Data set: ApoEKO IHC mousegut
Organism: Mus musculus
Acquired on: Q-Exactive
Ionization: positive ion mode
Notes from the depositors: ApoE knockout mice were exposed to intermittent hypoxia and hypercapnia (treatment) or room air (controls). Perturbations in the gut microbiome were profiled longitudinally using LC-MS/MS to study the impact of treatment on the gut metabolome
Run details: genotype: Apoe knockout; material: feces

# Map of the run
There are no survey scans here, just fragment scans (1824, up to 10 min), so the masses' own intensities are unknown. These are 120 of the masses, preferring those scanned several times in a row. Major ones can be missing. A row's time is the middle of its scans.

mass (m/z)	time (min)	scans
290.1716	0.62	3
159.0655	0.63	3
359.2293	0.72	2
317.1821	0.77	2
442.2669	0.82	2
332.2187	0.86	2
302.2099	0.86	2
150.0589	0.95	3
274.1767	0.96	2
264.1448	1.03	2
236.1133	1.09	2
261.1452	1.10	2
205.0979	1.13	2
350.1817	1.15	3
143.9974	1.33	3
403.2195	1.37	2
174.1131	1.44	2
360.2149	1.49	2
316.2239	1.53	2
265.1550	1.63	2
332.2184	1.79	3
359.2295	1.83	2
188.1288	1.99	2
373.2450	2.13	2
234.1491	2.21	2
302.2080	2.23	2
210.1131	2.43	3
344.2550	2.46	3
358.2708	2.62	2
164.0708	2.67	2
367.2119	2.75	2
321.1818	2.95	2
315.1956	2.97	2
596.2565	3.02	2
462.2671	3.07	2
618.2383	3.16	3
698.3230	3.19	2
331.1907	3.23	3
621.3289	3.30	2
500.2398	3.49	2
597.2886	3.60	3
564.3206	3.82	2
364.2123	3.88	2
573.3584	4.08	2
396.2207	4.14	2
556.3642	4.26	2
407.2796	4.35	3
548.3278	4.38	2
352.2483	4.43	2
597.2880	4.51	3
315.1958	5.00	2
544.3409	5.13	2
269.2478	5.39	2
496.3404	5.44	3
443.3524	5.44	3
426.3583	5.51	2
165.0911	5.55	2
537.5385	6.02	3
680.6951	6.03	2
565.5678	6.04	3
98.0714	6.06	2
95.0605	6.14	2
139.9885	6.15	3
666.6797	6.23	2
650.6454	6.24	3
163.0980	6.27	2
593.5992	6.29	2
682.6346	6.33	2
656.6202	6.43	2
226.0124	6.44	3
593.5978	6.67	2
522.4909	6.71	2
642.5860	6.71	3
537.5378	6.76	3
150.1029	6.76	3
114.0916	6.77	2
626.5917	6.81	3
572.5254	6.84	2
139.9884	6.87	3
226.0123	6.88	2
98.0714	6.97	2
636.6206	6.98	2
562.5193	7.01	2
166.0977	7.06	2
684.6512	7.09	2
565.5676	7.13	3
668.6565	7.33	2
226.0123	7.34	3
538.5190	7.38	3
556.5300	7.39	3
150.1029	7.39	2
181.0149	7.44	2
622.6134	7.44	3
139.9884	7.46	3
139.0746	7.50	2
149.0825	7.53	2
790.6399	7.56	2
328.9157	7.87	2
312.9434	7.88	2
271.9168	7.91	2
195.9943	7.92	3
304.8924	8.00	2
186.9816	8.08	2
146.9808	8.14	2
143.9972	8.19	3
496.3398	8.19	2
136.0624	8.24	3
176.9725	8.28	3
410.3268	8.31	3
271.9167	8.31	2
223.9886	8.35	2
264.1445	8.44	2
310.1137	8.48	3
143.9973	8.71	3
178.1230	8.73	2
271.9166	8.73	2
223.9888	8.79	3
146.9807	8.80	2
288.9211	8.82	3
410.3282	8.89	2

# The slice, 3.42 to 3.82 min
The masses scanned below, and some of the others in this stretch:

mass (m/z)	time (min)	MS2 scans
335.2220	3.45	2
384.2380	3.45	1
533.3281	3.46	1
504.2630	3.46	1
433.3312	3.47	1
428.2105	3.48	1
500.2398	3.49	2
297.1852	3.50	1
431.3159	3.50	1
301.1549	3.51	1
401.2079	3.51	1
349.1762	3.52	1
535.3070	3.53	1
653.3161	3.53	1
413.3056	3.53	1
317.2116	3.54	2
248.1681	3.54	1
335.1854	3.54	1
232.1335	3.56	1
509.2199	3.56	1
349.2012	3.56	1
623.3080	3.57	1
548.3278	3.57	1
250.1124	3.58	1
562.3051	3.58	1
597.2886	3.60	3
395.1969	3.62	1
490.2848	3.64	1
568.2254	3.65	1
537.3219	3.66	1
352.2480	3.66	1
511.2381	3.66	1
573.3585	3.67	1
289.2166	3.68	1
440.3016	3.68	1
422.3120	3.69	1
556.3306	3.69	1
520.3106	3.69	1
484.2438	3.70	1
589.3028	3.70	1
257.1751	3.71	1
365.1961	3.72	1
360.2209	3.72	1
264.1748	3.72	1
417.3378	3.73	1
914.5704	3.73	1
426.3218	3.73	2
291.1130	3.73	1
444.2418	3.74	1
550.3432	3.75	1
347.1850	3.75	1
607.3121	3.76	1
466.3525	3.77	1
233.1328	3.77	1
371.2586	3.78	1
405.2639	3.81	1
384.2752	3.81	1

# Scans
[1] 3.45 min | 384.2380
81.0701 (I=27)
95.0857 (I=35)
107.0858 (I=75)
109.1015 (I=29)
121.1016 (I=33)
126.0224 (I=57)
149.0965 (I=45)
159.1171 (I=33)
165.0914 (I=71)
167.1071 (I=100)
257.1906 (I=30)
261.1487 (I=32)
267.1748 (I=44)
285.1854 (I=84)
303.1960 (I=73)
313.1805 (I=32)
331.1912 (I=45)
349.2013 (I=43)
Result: Ion C20H34NO6+, likely [M+NH4]+ of C20H30O6; structure open. Estimated probability 0.96.
Assigned peaks: 81.0701 C6H9+; 95.0857 C7H11+; 107.0858 C8H11+; 109.1015 C8H13+; 121.1016 C9H13+; 149.0965 C10H13O+; 159.1171 C12H15+; 165.0914 C10H13O2+; 167.1071 C10H15O2+; 257.1906 C18H25O+; 267.1748 C19H23O+; 285.1854 C19H25O2+; 303.1960 C19H27O3+; 313.1805 C20H25O3+; 331.1912 C20H27O4+ (loss of 2 H2O + NH3); 349.2013 C20H29O5+ (loss of H2O + NH3)

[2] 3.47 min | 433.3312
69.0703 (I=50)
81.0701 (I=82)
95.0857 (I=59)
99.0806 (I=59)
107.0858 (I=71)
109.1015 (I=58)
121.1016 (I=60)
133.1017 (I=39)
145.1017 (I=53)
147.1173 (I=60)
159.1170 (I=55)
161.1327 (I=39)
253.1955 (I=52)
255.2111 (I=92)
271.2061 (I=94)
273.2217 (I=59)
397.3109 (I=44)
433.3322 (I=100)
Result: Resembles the [M+H]+ spectrum of 24-oxocholesterol (LMST01010133) (CC(C)C(=O)CCC(C)C1CCC2C3CC=C4CC(O)CCC4(C)C3CCC12C, m/z 401.3414); the precursor differs by +O2. Formula C27H44O4, [M+H]+. The link is tentative.
Assigned peaks: 69.0703 C5H9+; 81.0701 C6H9+; 95.0857 C7H11+; 107.0858 C8H11+; 109.1015 C8H13+; 121.1016 C9H13+; 133.1017 C10H13+; 145.1017 C11H13+; 147.1173 C11H15+; 159.1170 C12H15+; 161.1327 C12H17+; 255.2111 C19H27+ (loss of C8H18O4); 271.2061 C19H27O+ (loss of C8H18O3); 273.2217 C19H29O+ (loss of C8H16O3); 397.3109 C27H41O2+ (loss of 2 H2O); 433.3322 C27H45O4+ (precursor)

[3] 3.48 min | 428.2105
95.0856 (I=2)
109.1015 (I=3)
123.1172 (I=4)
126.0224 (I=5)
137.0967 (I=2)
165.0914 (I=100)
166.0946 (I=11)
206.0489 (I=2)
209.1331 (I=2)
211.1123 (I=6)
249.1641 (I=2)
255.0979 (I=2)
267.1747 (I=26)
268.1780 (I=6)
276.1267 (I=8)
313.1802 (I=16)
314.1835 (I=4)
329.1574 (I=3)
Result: Ion formula C21H34NO6S+; adduct and structure open. Estimated probability 0.95.
Assigned peaks: 123.1172 C9H15+; 126.0224 C2H8NO3S+; 165.0914 C10H13O2+; 211.1123 C15H15O+; 267.1747 C19H23O+; 276.1267 C12H22NO4S+ (loss of C9H12O2); 313.1802 C20H25O3+

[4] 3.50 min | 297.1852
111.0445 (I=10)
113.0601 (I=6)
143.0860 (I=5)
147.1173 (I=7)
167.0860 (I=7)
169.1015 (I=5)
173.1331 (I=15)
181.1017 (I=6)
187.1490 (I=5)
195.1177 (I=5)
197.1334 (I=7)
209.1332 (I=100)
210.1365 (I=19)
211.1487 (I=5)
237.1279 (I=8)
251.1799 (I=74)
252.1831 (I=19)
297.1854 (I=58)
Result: Ion C20H25O2+, likely [M+H]+ of C20H24O2; structure open. Estimated probability 0.95.
Structure candidates for C20H24O2 [M+H]+, most likely first: CC(C)c1ccc2c(c1)CCC1C3=C(CCC21C)C(=O)OC3 0.44; something else 0.56
Assigned peaks: 111.0445 C6H7O2+ (loss of C14H18); 113.0601 C6H9O2+ (loss of C14H16); 143.0860 C11H11+ (loss of C9H14O2); 147.1173 C11H15+ (loss of C9H10O2); 167.0860 C13H11+ (loss of C7H14O2); 169.1015 C13H13+ (loss of C7H12O2); 173.1331 C13H17+ (loss of C7H8O2); 181.1017 C14H13+ (loss of C6H12O2); 187.1490 C14H19+ (loss of C6H6O2); 195.1177 C15H15+ (loss of C5H10O2); 197.1334 C15H17+ (loss of C5H8O2); 209.1332 C16H17+ (loss of C4H8O2); 211.1487 C16H19+ (loss of C4H6O2); 237.1279 C17H17O+ (loss of C3H8O); 251.1799 C19H23+ (loss of CH2O2); 297.1854 C20H25O2+ (precursor)

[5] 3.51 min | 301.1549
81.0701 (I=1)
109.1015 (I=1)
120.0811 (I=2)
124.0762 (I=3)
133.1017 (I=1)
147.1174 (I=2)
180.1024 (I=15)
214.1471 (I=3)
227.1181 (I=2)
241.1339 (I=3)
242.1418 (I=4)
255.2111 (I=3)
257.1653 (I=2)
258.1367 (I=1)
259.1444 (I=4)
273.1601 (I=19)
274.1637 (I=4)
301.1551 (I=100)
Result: Ion formula C17H21N2O3+; adduct and structure open. Estimated probability 0.98.
Assigned peaks: 81.0701 C6H9+; 109.1015 C8H13+ (loss of C9H8N2O3); 120.0811 C8H10N+ (loss of C9H11NO3); 124.0762 C7H10NO+ (loss of C10H11NO2); 133.1017 C10H13+ (loss of C7H8N2O3); 147.1174 C11H15+ (loss of C6H6N2O3); 180.1024 C10H14NO2+ (loss of C7H7NO); 214.1471 C14H18N2+•; 227.1181 C14H15N2O+ (loss of C3H6O2); 241.1339 C15H17N2O+ (loss of C2H4O2); 242.1418 C15H18N2O+•; 257.1653 C16H21N2O+ (loss of CO2); 259.1444 C15H19N2O2+ (loss of C2H2O); 273.1601 C16H21N2O2+ (loss of CO); 301.1551 C17H21N2O3+ (precursor)

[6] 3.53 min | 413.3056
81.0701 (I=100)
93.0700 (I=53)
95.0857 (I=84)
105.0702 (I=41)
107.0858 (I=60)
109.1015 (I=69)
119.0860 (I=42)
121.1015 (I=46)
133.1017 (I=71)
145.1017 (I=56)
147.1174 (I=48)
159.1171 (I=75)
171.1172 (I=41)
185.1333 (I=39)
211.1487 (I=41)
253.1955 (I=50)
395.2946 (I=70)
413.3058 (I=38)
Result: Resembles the [M+H-H2O]+ spectrum of 9-acetyl-17-hydroxy-10,14-dimethyl-20-oxahexacyclo[11.9.0.0<2,10>.0<4,9>.0<14, 19>.0<19,21>]docosane (CC(=O)C12CCCCC1CC1C3CC4OC45CC(O)CCC5(C)C3CCC12C, m/z 369.2788); the precursor differs by +C2H4O. Ion formula C27H41O3+. The scaffold is a hypothesis.
Assigned peaks: 81.0701 C6H9+; 93.0700 C7H9+; 95.0857 C7H11+; 105.0702 C8H9+; 107.0858 C8H11+; 109.1015 C8H13+; 119.0860 C9H11+; 121.1015 C9H13+; 133.1017 C10H13+; 145.1017 C11H13+; 147.1174 C11H15+; 159.1171 C12H15+; 171.1172 C13H15+; 185.1333 C14H17+; 211.1487 C16H19+; 395.2946 C27H39O2+ (loss of H2O); 413.3058 C27H41O3+ (precursor)

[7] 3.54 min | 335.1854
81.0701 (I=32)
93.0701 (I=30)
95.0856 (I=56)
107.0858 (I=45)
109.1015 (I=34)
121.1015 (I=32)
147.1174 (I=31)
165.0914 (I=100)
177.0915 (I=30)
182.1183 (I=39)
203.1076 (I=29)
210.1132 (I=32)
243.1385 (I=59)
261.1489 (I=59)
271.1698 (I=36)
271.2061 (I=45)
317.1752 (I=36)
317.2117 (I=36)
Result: Ion formula C19H27O5+; adduct and structure open. Estimated probability 0.98.
Assigned peaks: 81.0701 C6H9+; 93.0701 C7H9+; 95.0856 C7H11+; 107.0858 C8H11+; 109.1015 C8H13+; 121.1015 C9H13+; 147.1174 C11H15+ (loss of C8H12O5); 165.0914 C10H13O2+ (loss of C9H14O3); 177.0915 C11H13O2+ (loss of C8H14O3); 203.1076 C13H15O2+ (loss of C6H12O3); 243.1385 C16H19O2+ (loss of C3H8O3); 261.1489 C16H21O3+ (loss of C3H6O2); 271.1698 C18H23O2+ (loss of CH2O2 + H2O); 317.1752 C19H25O4+ (loss of H2O)

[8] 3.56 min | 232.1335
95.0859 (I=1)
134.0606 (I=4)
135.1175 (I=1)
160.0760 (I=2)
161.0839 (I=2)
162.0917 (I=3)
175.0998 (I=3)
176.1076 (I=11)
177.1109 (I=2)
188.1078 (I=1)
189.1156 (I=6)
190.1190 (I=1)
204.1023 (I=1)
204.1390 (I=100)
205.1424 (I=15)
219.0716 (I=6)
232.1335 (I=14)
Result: Ion formula C14H18NO2+; adduct and structure open. Estimated probability 1.00.
Assigned peaks: 176.1076 C11H14NO+ (loss of C3H4O); 204.1390 C13H18NO+ (loss of CO); 232.1335 C14H18NO2+ (precursor)

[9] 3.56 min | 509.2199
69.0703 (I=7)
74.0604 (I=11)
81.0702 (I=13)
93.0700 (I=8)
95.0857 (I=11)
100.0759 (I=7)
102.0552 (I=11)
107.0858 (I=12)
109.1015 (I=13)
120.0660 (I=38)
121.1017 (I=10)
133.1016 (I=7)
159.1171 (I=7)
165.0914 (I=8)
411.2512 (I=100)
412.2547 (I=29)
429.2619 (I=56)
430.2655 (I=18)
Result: Ion C24H38NaO8S+, likely [M+Na]+ of C24H38O8S; structure open. Estimated probability 0.93. Likely class: Steroids and steroid derivatives.
Assigned peaks: 69.0703 C5H9+; 81.0702 C6H9+; 93.0700 C7H9+; 95.0857 C7H11+; 107.0858 C8H11+; 109.1015 C8H13+; 121.1017 C9H13+; 133.1016 C10H13+; 159.1171 C12H15+; 165.0914 C10H13O2+; 411.2512 C24H36NaO4+ (loss of H2O4S); 429.2619 C24H38NaO5+ (loss of SO3)

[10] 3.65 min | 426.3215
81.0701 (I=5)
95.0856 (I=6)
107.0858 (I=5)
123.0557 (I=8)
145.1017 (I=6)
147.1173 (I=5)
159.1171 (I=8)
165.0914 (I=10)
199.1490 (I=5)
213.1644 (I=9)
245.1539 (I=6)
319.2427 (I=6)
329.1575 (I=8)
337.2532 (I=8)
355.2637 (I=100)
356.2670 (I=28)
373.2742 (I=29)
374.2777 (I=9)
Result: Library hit: cholic acid; C24H40O5; [M+NH4]+; CC(CCC(=O)O)C1CCC2C3C(O)CC4CC(O)CCC4(C)C3CC(O)C12C. Compound class: Lipids and lipid-like molecules > Steroids and steroid derivatives.
Assigned peaks: 81.0701 C6H9+; 95.0856 C7H11+; 107.0858 C8H11+; 145.1017 C11H13+; 147.1173 C11H15+; 159.1171 C12H15+; 199.1490 C15H19+; 213.1644 C16H21+; 337.2532 C24H33O+; 355.2637 C24H35O2+; 373.2742 C24H37O3+ (loss of 2 H2O + NH3)

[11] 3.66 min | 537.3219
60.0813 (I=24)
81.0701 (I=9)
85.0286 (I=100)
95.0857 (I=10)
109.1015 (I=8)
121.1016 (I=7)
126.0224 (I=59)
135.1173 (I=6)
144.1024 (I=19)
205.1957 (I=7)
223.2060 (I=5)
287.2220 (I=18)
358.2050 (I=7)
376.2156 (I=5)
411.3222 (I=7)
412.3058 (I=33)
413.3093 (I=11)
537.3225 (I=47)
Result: Ion C25H49N2O8S+, likely [M+H]+ of C25H48N2O8S; structure open. Estimated probability 0.98. Likely class: Fatty Acyls.
Structure candidates for C25H48N2O8S [M+H]+, most likely first: C[N+](C)(C)CC(CC(=O)[O-])OC(=O)CCCCCCCCCCCCCCC(=O)NCCS(=O)(=O)O (in silico) 0.21; something else 0.79
Assigned peaks: 60.0813 C3H10N+; 81.0701 C6H9+; 85.0286 C4H5O2+; 95.0857 C7H11+; 109.1015 C8H13+; 121.1016 C9H13+; 126.0224 C2H8NO3S+; 135.1173 C10H15+; 144.1024 C7H14NO2+; 205.1957 C15H25+; 223.2060 C15H27O+; 287.2220 C16H31O4+; 358.2050 C18H32NO4S+ (loss of C7H17NO4); 376.2156 C18H34NO5S+ (loss of C7H15NO3); 411.3222 C23H43N2O4+ (loss of C2H6O4S); 412.3058 C23H42NO5+ (loss of C2H7NO3S); 537.3225 C25H49N2O8S+ (precursor)

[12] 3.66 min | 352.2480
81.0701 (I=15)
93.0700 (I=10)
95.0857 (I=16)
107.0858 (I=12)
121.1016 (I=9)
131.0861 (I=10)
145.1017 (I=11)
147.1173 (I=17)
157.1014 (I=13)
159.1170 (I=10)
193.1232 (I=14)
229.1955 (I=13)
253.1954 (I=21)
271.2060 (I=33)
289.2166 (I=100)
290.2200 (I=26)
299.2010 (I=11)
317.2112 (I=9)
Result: Ion C20H34NO4+, likely [M+NH4]+ of C20H30O4; structure open. Estimated probability 0.98.
Assigned peaks: 81.0701 C6H9+; 93.0700 C7H9+; 95.0857 C7H11+; 107.0858 C8H11+; 121.1016 C9H13+; 131.0861 C10H11+; 145.1017 C11H13+; 147.1173 C11H15+; 157.1014 C12H13+; 159.1170 C12H15+ (loss of C8H19NO4); 193.1232 C12H17O2+ (loss of C8H17NO2); 229.1955 C17H25+ (loss of C3H9NO4); 253.1954 C19H25+; 271.2060 C19H27O+; 289.2166 C19H29O2+ (loss of CH5NO2); 299.2010 C20H27O2+ (loss of 2 H2O + NH3); 317.2112 C20H29O3+ (loss of H2O + NH3)

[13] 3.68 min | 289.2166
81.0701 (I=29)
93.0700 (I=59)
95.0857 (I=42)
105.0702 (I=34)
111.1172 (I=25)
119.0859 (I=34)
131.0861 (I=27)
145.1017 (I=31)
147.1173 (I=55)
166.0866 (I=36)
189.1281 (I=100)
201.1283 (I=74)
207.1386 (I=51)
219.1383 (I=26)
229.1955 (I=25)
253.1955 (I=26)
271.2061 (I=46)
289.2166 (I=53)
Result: Ion formula C19H29O2+; adduct and structure open. Estimated probability 1.00.
Assigned peaks: 81.0701 C6H9+; 93.0700 C7H9+ (loss of C12H20O2); 95.0857 C7H11+ (loss of C12H18O2); 105.0702 C8H9+ (loss of C11H20O2); 111.1172 C8H15+ (loss of C11H14O2); 119.0859 C9H11+ (loss of C10H18O2); 131.0861 C10H11+ (loss of C9H18O2); 145.1017 C11H13+ (loss of C8H16O2); 147.1173 C11H15+ (loss of C8H14O2); 189.1281 C13H17O+ (loss of C6H12O); 201.1283 C14H17O+ (loss of C5H12O); 207.1386 C13H19O2+ (loss of C6H10); 219.1383 C14H19O2+ (loss of C5H10); 229.1955 C17H25+ (loss of C2H4O2); 253.1955 C19H25+ (loss of 2 H2O); 271.2061 C19H27O+ (loss of H2O); 289.2166 C19H29O2+ (precursor)

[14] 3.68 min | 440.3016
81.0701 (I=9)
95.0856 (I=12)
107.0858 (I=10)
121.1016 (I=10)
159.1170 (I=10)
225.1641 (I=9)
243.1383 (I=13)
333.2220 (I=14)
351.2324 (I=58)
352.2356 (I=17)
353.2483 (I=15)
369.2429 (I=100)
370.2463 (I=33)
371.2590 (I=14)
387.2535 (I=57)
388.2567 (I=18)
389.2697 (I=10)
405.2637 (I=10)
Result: Ion C24H42NO6+, likely [M+NH4]+ of C24H38O6; structure open. Estimated probability 0.99. Likely class: Steroids and steroid derivatives.
Structure candidates for C24H38O6 [M+NH4]+, most likely first: CC(CCC(=O)O)C1CCC2C3C(=O)C(O)C4CC(O)CCC4(C)C3CC(O)C12C 0.08; CC(CCC(=O)O)C1CCC2C3C(O)CC4CC(O)CCC4(C)C3C(O)C(=O)C12C 0.05; something else 0.87
Assigned peaks: 81.0701 C6H9+; 95.0856 C7H11+; 107.0858 C8H11+; 121.1016 C9H13+; 159.1170 C12H15+; 225.1641 C17H21+; 351.2324 C24H31O2+; 369.2429 C24H33O3+; 387.2535 C24H35O4+ (loss of 2 H2O + NH3); 405.2637 C24H37O5+ (loss of H2O + NH3)

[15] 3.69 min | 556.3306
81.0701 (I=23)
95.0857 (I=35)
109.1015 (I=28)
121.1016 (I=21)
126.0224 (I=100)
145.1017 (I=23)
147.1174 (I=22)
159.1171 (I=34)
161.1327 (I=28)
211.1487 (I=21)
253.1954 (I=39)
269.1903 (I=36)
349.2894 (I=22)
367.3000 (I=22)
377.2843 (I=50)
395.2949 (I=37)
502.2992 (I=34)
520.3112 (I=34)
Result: Ion C29H50NO7S+, likely [M+H]+ of C29H49NO7S; structure open. Estimated probability 0.85. Likely class: Steroids and steroid derivatives.
Assigned peaks: 81.0701 C6H9+; 95.0857 C7H11+; 109.1015 C8H13+; 121.1016 C9H13+; 126.0224 C2H8NO3S+; 145.1017 C11H13+; 147.1174 C11H15+; 159.1171 C12H15+; 161.1327 C12H17+; 211.1487 C16H19+; 253.1954 C19H25+; 269.1903 C19H25O+; 349.2894 C26H37+; 367.3000 C26H39O+; 377.2843 C27H37O+; 395.2949 C27H39O2+; 502.2992 C29H44NO4S+ (loss of 3 H2O); 520.3112 C29H46NO5S+ (loss of 2 H2O)

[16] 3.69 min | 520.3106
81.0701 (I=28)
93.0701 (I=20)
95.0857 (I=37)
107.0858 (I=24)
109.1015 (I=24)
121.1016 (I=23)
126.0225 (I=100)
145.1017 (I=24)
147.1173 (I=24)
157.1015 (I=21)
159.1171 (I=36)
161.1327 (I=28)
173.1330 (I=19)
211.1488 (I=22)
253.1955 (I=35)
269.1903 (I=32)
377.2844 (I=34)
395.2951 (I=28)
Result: Elutes with scan 15, and together they fit one molecule, C29H49NO7S, as [M+H]+ there and [M+H-2H2O]+ here. The ion is then C29H46NO5S+.
Assigned peaks: 81.0701 C6H9+; 93.0701 C7H9+; 95.0857 C7H11+; 107.0858 C8H11+; 109.1015 C8H13+; 121.1016 C9H13+; 126.0225 C2H8NO3S+; 145.1017 C11H13+; 147.1173 C11H15+; 157.1015 C12H13+; 159.1171 C12H15+; 161.1327 C12H17+; 173.1330 C13H17+; 211.1488 C16H19+; 253.1955 C19H25+; 269.1903 C19H25O+; 377.2844 C27H37O+; 395.2951 C27H39O2+ (loss of C2H7NO3S)

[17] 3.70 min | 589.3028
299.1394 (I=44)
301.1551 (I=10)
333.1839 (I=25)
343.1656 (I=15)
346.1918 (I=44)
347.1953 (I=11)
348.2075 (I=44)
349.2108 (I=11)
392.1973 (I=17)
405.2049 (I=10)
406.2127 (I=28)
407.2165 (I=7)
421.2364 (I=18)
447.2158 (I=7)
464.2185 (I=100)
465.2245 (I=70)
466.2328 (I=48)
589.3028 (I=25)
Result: Ion C33H41N4O6+, likely [M+H]+ of C33H40N4O6; structure open. Estimated probability 0.97. Likely class: Tetrapyrroles and derivatives.
Assigned peaks: 299.1394 C17H19N2O3+; 301.1551 C17H21N2O3+; 333.1839 C21H23N3O+•; 343.1656 C19H23N2O4+; 346.1918 C22H24N3O+; 348.2075 C22H26N3O+; 392.1973 C23H26N3O3+ (loss of C10H15NO3); 405.2049 C21H29N2O6+ (loss of C12H12N2); 406.2127 C24H28N3O3+ (loss of C9H13NO3); 464.2185 C26H30N3O5+ (loss of C7H11NO); 466.2328 C26H32N3O5+ (loss of C7H9NO); 589.3028 C33H41N4O6+ (precursor)

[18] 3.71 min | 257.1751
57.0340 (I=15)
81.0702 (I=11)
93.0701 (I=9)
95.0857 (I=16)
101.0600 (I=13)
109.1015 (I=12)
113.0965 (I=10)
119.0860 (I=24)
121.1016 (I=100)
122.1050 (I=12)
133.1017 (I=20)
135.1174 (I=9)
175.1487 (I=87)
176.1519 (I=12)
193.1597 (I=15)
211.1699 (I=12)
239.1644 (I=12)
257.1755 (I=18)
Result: Ion C14H25O4+, likely [M+H]+ of C14H24O4; structure open. Estimated probability 0.94.
Assigned peaks: 57.0340 C3H5O+; 81.0702 C6H9+ (loss of C8H16O4); 93.0701 C7H9+ (loss of C7H16O4); 95.0857 C7H11+ (loss of C7H14O4); 101.0600 C5H9O2+ (loss of C9H16O2); 109.1015 C8H13+ (loss of C6H12O4); 113.0965 C7H13O+ (loss of C7H12O3); 119.0860 C9H11+; 121.1016 C9H13+ (loss of C5H12O4); 133.1017 C10H13+; 135.1174 C10H15+ (loss of C4H10O4); 175.1487 C13H19+; 193.1597 C13H21O+ (loss of CH2O2 + H2O); 211.1699 C13H23O2+ (loss of CH2O2); 239.1644 C14H23O3+ (loss of H2O); 257.1755 C14H25O4+ (precursor)

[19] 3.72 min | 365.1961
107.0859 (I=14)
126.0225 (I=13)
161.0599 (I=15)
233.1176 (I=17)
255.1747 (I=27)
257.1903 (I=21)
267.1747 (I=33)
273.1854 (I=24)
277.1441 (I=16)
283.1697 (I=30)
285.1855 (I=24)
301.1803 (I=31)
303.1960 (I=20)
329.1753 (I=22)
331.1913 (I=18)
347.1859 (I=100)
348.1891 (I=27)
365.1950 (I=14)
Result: Ion C20H29O6+, likely [M+H]+ of C20H28O6; structure open. Estimated probability 0.92.
Assigned peaks: 107.0859 C8H11+; 161.0599 C10H9O2+; 233.1176 C14H17O3+ (loss of C6H12O3); 255.1747 C18H23O+ (loss of C2H6O5); 257.1903 C18H25O+ (loss of C2H4O5); 267.1747 C19H23O+; 273.1854 C18H25O2+ (loss of C2H4O4); 277.1441 C16H21O4+ (loss of C4H8O2); 283.1697 C19H23O2+; 285.1855 C19H25O2+ (loss of CH4O4); 301.1803 C19H25O3+ (loss of CH2O2 + H2O); 303.1960 C19H27O3+ (loss of CH2O3); 329.1753 C20H25O4+ (loss of 2 H2O); 347.1859 C20H27O5+ (loss of H2O); 365.1950 C20H29O6+ (precursor)

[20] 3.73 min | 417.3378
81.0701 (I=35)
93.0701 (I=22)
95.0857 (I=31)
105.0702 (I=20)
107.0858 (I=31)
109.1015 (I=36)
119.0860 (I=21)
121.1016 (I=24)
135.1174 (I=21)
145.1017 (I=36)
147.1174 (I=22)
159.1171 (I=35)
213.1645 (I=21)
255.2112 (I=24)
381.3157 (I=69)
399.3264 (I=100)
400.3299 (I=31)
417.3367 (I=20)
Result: Ion formula C27H45O3+; adduct and structure open. Estimated probability 1.00. Likely class: Steroids and steroid derivatives.
Assigned peaks: 81.0701 C6H9+; 93.0701 C7H9+; 95.0857 C7H11+; 105.0702 C8H9+; 107.0858 C8H11+; 109.1015 C8H13+; 119.0860 C9H11+; 121.1016 C9H13+; 135.1174 C10H15+; 145.1017 C11H13+; 147.1174 C11H15+; 159.1171 C12H15+; 213.1645 C16H21+; 255.2112 C19H27+ (loss of C8H18O3); 381.3157 C27H41O+ (loss of 2 H2O); 399.3264 C27H43O2+ (loss of H2O); 417.3367 C27H45O3+ (precursor)

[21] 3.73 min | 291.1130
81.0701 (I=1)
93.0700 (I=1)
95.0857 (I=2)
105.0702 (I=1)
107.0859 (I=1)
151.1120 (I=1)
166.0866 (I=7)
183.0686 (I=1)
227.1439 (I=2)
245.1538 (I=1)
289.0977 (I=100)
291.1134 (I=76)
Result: Level 4: C18H14N2O2 | [M+H]+.

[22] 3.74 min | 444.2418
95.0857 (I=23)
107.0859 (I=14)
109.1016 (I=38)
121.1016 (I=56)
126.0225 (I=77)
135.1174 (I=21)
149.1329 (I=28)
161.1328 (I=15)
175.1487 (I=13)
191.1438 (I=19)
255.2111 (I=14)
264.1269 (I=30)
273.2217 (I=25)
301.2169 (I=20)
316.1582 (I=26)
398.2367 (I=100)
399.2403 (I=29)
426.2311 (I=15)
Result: Ion C22H38NO6S+, likely [M+H]+ of C22H37NO6S; structure open. Estimated probability 0.85. Likely class: Prenol lipids.
Assigned peaks: 95.0857 C7H11+; 107.0859 C8H11+; 109.1016 C8H13+; 121.1016 C9H13+; 126.0225 C2H8NO3S+; 135.1174 C10H15+; 149.1329 C11H17+; 161.1328 C12H17+; 175.1487 C13H19+; 191.1438 C13H19O+; 255.2111 C19H27+; 264.1269 C11H22NO4S+ (loss of C11H16O2); 273.2217 C19H29O+ (loss of C3H9NO5S); 301.2169 C20H29O2+; 316.1582 C15H26NO4S+ (loss of C7H12O2); 398.2367 C21H36NO4S+ (loss of CH2O2); 426.2311 C22H36NO5S+ (loss of H2O)

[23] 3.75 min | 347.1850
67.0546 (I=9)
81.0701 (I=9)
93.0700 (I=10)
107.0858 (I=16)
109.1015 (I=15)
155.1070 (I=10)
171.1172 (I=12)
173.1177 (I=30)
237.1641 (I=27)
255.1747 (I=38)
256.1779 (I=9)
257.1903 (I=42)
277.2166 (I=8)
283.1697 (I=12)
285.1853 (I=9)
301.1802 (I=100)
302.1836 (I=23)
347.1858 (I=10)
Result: Comes out with scan 19, and together they fit one molecule, C20H28O6, as [M+H]+ there and [M+H-H2O]+ here. That would make the ion C20H27O5+.
Assigned peaks: 67.0546 C5H7+; 81.0701 C6H9+; 93.0700 C7H9+; 107.0858 C8H11+; 109.1015 C8H13+; 155.1070 C9H15O2+ (loss of C11H12O3); 171.1172 C13H15+ (loss of C7H12O5); 173.1177 C9H17O3+ (loss of C11H10O2); 237.1641 C18H21+ (loss of C2H6O5); 255.1747 C18H23O+ (loss of C2H4O4); 257.1903 C18H25O+ (loss of C2H2O4); 283.1697 C19H23O2+ (loss of CH2O2 + H2O); 285.1853 C19H25O2+ (loss of CH2O3); 301.1802 C19H25O3+ (loss of CH2O2); 347.1858 C20H27O5+ (precursor)

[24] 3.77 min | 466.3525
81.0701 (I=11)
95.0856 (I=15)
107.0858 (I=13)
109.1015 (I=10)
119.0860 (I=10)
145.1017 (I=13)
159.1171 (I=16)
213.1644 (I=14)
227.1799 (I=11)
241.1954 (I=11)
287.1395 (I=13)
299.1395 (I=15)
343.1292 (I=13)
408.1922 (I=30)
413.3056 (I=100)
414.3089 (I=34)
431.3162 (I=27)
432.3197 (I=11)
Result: Ion C27H48NO5+, likely [M+NH4]+ of C27H44O5; structure open. Estimated probability 0.95. Likely class: Steroids and steroid derivatives.
Structure candidates for C27H44O5 [M+NH4]+, most likely first: CC(=CCCC(C)C1CCC2C3C(O)CC4CC(O)CCC4(C)C3CC(O)C12C)C(=O)O 0.15; CC(CCC(O)C(C)C(=O)O)C1CCC2C3C(O)C=C4CC(O)CCC4(C)C3CCC12C 0.07; something else 0.78
Assigned peaks: 81.0701 C6H9+; 95.0856 C7H11+; 107.0858 C8H11+; 109.1015 C8H13+; 119.0860 C9H11+; 145.1017 C11H13+; 159.1171 C12H15+; 213.1644 C16H21+; 227.1799 C17H23+; 241.1954 C18H25+; 413.3056 C27H41O3+ (loss of 2 H2O + NH3); 431.3162 C27H43O4+ (loss of H2O + NH3)

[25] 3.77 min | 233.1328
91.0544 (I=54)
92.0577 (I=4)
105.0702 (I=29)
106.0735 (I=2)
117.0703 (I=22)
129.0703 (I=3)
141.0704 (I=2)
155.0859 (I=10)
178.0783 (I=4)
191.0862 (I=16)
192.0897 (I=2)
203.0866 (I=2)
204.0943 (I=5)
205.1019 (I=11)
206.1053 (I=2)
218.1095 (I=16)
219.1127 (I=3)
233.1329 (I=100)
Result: Ion formula C18H17+; adduct and structure open. Estimated probability 1.00.
Assigned peaks: 91.0544 C7H7+ (loss of C11H10); 105.0702 C8H9+ (loss of C10H8); 117.0703 C9H9+ (loss of C9H8); 129.0703 C10H9+ (loss of C8H8); 155.0859 C12H11+ (loss of C6H6); 191.0862 C15H11+ (loss of C3H6); 203.0866 C16H11+ (loss of C2H6); 205.1019 C16H13+ (loss of C2H4); 218.1095 C17H14+•; 233.1329 C18H17+ (precursor)

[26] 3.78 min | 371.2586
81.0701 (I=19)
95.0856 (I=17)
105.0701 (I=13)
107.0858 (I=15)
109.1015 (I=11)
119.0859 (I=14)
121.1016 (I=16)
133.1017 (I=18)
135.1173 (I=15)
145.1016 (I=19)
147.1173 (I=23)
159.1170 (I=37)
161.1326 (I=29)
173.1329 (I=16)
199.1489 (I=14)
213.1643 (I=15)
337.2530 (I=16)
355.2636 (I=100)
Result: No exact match. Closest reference: Muricholic acid, CC(CCC(=O)O)C1CCC2C3C(O)C(O)C4CC(O)CCC4(C)C3CCC12C ([M+H-2H2O]+ 373.2737), shifted by -2.0157 (-H2). Ion formula C24H35O3+. Treat the relationship as a lead only.
Assigned peaks: 81.0701 C6H9+; 95.0856 C7H11+; 105.0701 C8H9+; 107.0858 C8H11+; 109.1015 C8H13+; 119.0859 C9H11+; 121.1016 C9H13+; 133.1017 C10H13+; 135.1173 C10H15+; 145.1016 C11H13+; 147.1173 C11H15+; 159.1170 C12H15+; 161.1326 C12H17+; 173.1329 C13H17+ (loss of C11H18O3); 199.1489 C15H19+ (loss of C9H16O3); 213.1643 C16H21+ (loss of C8H14O3)

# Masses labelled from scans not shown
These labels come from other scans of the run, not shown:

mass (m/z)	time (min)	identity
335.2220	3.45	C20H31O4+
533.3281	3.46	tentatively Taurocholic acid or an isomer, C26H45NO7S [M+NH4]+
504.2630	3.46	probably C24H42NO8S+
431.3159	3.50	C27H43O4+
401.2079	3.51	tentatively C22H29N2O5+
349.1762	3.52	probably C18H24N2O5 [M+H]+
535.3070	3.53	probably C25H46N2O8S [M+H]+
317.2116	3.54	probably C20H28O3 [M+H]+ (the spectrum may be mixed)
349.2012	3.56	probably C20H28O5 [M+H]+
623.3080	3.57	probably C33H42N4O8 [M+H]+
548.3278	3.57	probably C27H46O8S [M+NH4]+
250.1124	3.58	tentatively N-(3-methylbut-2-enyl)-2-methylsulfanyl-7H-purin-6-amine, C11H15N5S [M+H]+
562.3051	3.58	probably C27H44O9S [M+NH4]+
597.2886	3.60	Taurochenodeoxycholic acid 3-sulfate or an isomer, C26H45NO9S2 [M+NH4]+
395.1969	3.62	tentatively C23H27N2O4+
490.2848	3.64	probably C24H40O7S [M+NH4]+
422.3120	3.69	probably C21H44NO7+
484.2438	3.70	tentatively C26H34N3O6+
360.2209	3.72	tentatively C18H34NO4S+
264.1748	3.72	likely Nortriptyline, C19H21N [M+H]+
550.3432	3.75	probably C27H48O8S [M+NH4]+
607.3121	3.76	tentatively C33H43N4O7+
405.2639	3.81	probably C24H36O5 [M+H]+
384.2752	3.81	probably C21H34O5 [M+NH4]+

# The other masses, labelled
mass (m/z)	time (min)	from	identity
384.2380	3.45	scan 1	probably C20H30O6 [M+NH4]+
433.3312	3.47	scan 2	probably C27H44O4 [M+H]+
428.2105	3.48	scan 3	C21H34NO6S+
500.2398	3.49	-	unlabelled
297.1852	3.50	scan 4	probably C20H24O2 [M+H]+
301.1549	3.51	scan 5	C17H21N2O3+
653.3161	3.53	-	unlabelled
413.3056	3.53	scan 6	C27H41O3+
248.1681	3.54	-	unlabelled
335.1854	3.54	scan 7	C19H27O5+
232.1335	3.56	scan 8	C14H18NO2+
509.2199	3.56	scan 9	probably C24H38O8S [M+Na]+
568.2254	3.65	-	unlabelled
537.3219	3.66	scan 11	probably C25H48N2O8S [M+H]+
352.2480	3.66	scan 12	probably C20H30O4 [M+NH4]+
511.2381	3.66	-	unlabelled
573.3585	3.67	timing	probably [M+NH4]+ of the molecule that gives 556.3306 (C29H49NO7S)
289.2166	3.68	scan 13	C19H29O2+
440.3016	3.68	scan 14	probably C24H38O6 [M+NH4]+
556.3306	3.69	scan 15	probably C29H49NO7S [M+H]+
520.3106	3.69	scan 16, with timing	probably [M+H-2H2O]+ of the molecule that gives 556.3306 (C29H49NO7S)
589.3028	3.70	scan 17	probably C33H40N4O6 [M+H]+
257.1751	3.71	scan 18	probably C14H24O4 [M+H]+
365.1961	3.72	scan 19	probably C20H28O6 [M+H]+
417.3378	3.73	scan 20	C27H45O3+
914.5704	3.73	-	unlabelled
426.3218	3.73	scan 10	putatively cholic acid, C24H40O5 [M+NH4]+
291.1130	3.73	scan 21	probably C18H14N2O2 [M+H]+
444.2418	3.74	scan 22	probably C22H37NO6S [M+H]+
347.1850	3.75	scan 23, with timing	probably [M+H-H2O]+ of the molecule that gives 365.1961 (C20H28O6)
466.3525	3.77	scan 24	probably C27H44O5 [M+NH4]+
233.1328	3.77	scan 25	C18H17+
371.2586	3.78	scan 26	C24H35O3+

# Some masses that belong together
- At 3.69 min, 3 masses probably come from one molecule, C29H49NO7S: 556.3306 [M+H]+, 573.3585 [M+NH4]+ and 520.3106 [M+H-2H2O]+.
- At 3.72 min, 2 masses probably come from one molecule, C20H28O6: 365.1961 [M+H]+ and 347.1850 [M+H-H2O]+.